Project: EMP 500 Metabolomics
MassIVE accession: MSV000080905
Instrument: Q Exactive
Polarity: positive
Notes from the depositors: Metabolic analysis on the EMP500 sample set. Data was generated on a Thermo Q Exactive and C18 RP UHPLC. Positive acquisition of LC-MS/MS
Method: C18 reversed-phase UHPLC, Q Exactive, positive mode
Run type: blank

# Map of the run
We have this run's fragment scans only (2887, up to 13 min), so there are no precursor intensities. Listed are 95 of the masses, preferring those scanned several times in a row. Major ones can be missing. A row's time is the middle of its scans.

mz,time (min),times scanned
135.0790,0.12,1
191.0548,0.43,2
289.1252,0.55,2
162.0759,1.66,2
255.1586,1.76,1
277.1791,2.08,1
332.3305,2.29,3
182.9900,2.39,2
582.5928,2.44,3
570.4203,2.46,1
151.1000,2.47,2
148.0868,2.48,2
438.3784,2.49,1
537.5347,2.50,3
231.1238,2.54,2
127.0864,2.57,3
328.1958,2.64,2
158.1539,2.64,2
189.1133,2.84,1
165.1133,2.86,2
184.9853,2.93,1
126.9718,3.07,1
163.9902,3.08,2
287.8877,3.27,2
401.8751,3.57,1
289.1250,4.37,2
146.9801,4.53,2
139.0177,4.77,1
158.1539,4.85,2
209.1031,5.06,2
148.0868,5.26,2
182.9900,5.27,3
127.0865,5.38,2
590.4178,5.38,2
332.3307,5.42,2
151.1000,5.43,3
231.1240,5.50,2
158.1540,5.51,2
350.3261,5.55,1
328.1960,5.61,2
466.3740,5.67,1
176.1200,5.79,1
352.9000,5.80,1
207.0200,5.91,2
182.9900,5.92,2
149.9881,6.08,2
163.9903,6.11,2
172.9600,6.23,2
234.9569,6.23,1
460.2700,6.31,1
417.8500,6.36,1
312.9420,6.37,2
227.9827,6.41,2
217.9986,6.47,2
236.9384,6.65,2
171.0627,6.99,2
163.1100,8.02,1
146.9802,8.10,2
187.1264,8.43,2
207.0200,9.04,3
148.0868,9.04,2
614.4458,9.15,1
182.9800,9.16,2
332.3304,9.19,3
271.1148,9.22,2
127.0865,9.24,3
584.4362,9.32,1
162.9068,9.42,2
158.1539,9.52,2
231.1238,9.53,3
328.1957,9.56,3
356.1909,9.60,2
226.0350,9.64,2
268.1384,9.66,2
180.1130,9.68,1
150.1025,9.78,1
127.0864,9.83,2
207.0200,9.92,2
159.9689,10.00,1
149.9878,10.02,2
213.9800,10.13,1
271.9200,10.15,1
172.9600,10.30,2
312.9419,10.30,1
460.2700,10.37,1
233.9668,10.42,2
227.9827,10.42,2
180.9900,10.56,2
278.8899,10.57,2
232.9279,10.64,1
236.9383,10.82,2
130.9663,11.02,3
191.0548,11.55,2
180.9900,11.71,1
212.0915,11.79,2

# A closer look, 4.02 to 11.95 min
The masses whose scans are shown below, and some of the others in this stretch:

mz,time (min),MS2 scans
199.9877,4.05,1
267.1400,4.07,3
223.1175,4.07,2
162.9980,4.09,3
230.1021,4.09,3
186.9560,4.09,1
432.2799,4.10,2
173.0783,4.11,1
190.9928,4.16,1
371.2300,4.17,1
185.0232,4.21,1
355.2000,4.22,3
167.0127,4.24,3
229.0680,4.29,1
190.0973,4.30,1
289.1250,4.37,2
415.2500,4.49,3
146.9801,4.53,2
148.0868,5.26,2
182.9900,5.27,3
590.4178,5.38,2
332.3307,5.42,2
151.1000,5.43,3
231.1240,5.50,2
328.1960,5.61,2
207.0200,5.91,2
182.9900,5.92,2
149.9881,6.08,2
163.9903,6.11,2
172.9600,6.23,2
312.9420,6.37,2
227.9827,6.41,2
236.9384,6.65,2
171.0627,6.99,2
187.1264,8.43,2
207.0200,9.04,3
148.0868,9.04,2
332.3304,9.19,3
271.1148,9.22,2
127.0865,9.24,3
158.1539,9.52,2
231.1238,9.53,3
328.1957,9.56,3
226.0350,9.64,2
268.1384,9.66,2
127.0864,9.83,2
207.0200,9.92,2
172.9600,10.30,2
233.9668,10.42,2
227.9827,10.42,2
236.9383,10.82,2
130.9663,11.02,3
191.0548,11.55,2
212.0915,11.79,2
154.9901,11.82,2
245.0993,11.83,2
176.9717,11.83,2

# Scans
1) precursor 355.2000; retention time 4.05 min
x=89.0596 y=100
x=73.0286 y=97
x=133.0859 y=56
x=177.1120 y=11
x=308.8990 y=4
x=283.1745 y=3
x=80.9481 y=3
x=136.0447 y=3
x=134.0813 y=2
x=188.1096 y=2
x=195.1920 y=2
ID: Tentative formulas, best first: C17H33NaO4P+, score 0.25. By mass alone: 89.0596 C4H9O2+, 73.0286 C3H5O2+. Often a marker: 89.0596 (polyethylene glycol unit); isomers are possible.

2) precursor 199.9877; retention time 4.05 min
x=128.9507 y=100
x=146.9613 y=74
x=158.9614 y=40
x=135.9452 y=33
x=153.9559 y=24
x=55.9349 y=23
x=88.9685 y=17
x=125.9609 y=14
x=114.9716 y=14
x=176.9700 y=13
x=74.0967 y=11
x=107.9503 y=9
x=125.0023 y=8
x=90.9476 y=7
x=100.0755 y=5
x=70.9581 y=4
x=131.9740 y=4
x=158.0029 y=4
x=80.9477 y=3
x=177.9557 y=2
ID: Reads as inorganic or metal-containing ion. (p = 0.80)

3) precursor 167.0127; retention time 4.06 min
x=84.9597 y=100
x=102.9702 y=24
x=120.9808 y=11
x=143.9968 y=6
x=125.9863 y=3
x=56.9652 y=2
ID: Reads as inorganic or metal-containing ion. (p = 0.80)

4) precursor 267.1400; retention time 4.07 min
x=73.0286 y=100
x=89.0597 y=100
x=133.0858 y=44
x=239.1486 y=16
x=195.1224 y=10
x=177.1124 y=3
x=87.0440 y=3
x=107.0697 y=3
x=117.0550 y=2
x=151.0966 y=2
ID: By mass alone: 89.0597 C4H9O2+, 73.0286 C3H5O2+. Often a marker: 89.0597 (polyethylene glycol unit); isomers are possible.

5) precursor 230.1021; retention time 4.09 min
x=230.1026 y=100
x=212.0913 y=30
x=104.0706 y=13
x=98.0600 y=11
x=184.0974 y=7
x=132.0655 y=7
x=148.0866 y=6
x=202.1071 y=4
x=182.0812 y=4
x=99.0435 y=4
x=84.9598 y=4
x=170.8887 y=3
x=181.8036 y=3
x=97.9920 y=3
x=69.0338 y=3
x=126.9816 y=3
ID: Best ion formula, uncertain: C10H16NO5+. (p = 0.77).
Assigned peaks: 69.0338 = C4H5O+; 98.0600 = C5H8NO+; 99.0435 = C5H7O2+; 104.0706 = C4H10NO2+; 132.0655 = C5H10NO3+; 182.0812 = C9H12NO3+; 184.0974 = C9H14NO3+; 202.1071 = C9H16NO4+; 212.0913 = C10H14NO4+; 230.1026 = precursor

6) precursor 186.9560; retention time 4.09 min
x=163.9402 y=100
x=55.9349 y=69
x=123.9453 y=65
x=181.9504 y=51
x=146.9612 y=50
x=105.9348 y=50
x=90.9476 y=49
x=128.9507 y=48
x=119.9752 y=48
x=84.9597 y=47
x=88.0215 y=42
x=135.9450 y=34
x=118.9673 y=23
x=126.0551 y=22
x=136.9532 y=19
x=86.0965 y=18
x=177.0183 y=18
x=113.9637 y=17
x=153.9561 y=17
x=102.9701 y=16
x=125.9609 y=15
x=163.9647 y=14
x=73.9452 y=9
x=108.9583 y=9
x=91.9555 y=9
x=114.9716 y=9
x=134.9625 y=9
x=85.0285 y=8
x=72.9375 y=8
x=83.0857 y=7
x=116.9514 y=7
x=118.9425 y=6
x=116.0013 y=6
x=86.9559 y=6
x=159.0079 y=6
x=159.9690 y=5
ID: Reads as inorganic or metal-containing ion. (p = 0.80)

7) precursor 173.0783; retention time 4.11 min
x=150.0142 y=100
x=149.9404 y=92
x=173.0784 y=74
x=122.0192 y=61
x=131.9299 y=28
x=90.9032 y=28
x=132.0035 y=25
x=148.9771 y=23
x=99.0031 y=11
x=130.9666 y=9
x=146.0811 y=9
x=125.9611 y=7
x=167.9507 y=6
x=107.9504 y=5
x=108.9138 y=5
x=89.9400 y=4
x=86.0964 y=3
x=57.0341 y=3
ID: Best ion formula, uncertain: C6H14NaO4+. A better scan would help confirm this. Much of the strong signal is not assigned to this ion.

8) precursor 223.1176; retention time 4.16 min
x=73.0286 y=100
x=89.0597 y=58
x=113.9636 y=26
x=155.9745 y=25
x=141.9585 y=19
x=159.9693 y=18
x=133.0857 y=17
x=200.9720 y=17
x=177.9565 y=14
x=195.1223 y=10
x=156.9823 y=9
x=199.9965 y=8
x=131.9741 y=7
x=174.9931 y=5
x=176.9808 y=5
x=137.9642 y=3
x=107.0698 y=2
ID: Likely 2-[2-[2-(2-hydroxyethoxy)ethoxy]ethoxy]ethyl formate, O=COCCOCCOCCOCCO (C9H18O6, [M+H]+). (p = 0.77). Class: Carboxylic acids and derivatives.
Assigned peaks: 73.0286 = C3H5O2+; 89.0597 = C4H9O2+; 195.1223 = C8H19O5+
Possible structures for C9H18O6 [M+H]+ (probability): 2-[2-[2-(2-hydroxyethoxy)ethoxy]ethoxy]ethyl formate, O=COCCOCCOCCOCCO, p=0.77; other, p=0.23

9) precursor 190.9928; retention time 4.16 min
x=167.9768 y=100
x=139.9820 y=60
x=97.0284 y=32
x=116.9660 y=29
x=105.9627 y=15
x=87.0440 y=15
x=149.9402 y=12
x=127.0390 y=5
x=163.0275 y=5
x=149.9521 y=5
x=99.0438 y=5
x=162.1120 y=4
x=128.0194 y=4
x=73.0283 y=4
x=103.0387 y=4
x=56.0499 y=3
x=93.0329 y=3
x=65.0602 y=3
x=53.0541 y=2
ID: Reads as inorganic or metal-containing ion. A better scan would help confirm this. (p = 0.78)

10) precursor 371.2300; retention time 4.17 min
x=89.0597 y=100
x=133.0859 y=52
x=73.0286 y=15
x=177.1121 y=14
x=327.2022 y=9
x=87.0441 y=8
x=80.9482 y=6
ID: By mass alone: 89.0597 C4H9O2+, 87.0441 C4H7O2+, 73.0286 C3H5O2+. Often a marker: 89.0597 (polyethylene glycol unit); isomers are possible.

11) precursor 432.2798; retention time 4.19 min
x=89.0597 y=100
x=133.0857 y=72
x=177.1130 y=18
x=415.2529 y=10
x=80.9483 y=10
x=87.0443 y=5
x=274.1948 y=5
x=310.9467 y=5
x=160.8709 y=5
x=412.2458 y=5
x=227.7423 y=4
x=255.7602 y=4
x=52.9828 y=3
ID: Likely Nonaethylene glycol, OCCOCCOCCOCCOCCOCCOCCOCCOCCO (C18H38O10, [M+NH4]+). (p = 0.86). Class: Organooxygen compounds.
Assigned peaks: 87.0443 = C4H7O2+; 89.0597 = C4H9O2+; 177.1130 = C8H17O4+; 415.2529 = C18H39O10+
Possible structures for C18H38O10 [M+NH4]+ (probability): Nonaethylene glycol, OCCOCCOCCOCCOCCOCCOCCOCCOCCO, p=0.86; other, p=0.14

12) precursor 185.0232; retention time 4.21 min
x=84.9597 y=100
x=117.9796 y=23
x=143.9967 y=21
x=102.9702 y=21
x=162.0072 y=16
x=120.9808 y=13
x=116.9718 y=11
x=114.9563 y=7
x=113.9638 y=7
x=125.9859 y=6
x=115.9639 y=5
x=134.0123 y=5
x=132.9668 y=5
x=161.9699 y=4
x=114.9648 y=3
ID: Reads as inorganic or metal-containing ion. (p = 0.80)

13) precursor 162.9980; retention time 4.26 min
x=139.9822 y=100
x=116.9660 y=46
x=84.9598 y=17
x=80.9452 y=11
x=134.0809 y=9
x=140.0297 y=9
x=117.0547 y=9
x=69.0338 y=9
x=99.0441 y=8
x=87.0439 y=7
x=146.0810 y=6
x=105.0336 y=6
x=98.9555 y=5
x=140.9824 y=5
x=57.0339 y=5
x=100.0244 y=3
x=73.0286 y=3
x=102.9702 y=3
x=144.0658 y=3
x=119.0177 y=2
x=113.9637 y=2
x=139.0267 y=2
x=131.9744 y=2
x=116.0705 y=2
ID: Reads as inorganic or metal-containing ion. A better scan would help confirm this. (p = 0.78)

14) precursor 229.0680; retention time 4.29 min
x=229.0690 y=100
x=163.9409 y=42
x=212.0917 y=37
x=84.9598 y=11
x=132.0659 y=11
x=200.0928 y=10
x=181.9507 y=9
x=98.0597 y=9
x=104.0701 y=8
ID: By mass alone: 98.0597 C5H8NO+.

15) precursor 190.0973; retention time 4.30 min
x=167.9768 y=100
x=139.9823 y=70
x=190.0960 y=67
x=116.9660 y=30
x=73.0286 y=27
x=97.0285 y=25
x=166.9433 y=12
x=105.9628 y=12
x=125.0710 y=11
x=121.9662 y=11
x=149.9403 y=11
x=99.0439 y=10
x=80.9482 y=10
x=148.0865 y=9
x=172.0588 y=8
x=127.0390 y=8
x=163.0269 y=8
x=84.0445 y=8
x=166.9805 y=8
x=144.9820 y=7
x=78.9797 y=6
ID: By mass alone: 148.0865 C8H10N3+, 84.0445 C4H6NO+.

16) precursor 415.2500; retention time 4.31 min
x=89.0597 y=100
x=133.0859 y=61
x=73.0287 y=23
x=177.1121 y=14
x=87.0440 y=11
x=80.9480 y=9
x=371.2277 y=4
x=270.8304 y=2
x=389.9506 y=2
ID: Tentative formulas, best first: C22H39O5S+, score 0.85. If right, neutral C22H38O5S, [M+H]+. Under C22H39O5S+: assigned product ions: 87.0440 C4H7O2+, 73.0287 C3H5O2+.

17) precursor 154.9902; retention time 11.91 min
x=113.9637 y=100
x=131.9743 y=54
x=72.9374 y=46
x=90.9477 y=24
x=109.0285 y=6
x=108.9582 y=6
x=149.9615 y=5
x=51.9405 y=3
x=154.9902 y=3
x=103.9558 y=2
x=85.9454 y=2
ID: Reads as inorganic or metal-containing ion. (p = 0.80)

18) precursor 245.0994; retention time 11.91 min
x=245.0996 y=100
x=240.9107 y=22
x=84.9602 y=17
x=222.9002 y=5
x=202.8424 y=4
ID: Reads as inorganic or metal-containing ion. A better scan would help confirm this. (p = 0.78)

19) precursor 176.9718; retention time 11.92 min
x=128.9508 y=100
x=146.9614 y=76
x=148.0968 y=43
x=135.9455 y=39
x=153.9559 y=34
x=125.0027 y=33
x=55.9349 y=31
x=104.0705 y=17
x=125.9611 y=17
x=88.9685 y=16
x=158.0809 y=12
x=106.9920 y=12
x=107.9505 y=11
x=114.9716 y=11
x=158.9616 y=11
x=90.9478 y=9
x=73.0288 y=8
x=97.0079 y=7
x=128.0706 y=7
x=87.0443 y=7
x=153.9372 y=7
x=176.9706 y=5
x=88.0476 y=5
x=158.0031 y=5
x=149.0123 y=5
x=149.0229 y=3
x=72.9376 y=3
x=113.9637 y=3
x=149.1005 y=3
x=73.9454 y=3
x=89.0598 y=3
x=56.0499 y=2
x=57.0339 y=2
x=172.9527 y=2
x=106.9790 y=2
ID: Reads as inorganic or metal-containing ion. (p = 0.80)

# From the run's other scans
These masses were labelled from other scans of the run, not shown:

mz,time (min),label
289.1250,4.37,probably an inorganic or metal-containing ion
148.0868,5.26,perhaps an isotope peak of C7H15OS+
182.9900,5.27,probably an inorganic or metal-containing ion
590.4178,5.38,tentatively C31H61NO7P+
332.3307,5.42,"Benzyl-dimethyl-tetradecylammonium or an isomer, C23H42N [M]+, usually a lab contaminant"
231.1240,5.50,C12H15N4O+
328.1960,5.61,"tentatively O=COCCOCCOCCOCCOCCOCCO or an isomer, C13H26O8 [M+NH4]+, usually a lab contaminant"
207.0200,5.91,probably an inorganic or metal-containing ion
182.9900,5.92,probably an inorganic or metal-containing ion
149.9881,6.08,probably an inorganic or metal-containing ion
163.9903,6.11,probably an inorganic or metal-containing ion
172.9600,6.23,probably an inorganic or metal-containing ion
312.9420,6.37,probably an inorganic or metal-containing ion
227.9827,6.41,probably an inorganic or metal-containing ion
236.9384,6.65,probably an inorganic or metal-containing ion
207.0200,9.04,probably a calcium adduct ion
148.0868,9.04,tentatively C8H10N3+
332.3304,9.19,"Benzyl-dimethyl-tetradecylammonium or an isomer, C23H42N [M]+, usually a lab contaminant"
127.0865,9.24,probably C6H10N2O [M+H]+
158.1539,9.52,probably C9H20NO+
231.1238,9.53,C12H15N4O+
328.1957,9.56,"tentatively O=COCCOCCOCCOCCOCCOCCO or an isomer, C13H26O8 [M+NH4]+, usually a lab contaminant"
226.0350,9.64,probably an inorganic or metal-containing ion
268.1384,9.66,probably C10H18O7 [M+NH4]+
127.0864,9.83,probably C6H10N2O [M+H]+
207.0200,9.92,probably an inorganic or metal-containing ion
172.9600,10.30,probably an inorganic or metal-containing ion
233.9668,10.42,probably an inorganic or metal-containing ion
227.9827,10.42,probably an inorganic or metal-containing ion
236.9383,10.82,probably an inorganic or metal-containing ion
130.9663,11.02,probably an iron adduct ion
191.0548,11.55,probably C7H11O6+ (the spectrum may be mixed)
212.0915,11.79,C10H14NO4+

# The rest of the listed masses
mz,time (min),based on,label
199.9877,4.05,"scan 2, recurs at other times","probably an inorganic or metal-containing ion (perhaps background, or a peak's tail)"
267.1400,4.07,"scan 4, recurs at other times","unknown (perhaps background, or a peak's tail)"
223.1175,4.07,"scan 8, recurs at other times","likely 2-[2-[2-(2-hydroxyethoxy)ethoxy]ethoxy]ethyl formate, C9H18O6 [M+H]+, usually a lab contaminant (perhaps background, or a peak's tail)"
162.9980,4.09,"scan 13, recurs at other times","probably an inorganic or metal-containing ion (perhaps background, or a peak's tail)"
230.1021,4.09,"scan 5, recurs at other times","tentatively C10H16NO5+ (perhaps background, or a peak's tail)"
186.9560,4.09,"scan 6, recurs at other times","probably an inorganic or metal-containing ion (perhaps background, or a peak's tail)"
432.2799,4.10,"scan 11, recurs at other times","likely Nonaethylene glycol, C18H38O10 [M+NH4]+, usually a lab contaminant (perhaps background, or a peak's tail)"
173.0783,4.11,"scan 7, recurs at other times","tentatively C6H14NaO4+ (the spectrum may be mixed) (perhaps background, or a peak's tail)"
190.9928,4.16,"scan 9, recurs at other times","probably an inorganic or metal-containing ion (perhaps background, or a peak's tail)"
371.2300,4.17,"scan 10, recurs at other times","unknown (perhaps background, or a peak's tail)"
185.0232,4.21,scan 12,probably an inorganic or metal-containing ion
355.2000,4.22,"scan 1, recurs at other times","unknown (perhaps background, or a peak's tail)"
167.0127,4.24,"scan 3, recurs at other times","probably an inorganic or metal-containing ion (perhaps background, or a peak's tail)"
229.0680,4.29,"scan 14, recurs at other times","unknown (perhaps background, or a peak's tail)"
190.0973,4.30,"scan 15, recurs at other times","unknown (perhaps background, or a peak's tail)"
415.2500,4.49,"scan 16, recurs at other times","unknown (perhaps background, or a peak's tail)"
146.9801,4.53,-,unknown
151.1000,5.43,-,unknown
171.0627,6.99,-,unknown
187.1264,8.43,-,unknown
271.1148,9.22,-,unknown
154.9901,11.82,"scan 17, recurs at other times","probably an inorganic or metal-containing ion (perhaps background, or a peak's tail)"
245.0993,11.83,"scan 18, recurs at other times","probably an inorganic or metal-containing ion (perhaps background, or a peak's tail)"
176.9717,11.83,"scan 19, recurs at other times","probably an inorganic or metal-containing ion (perhaps background, or a peak's tail)"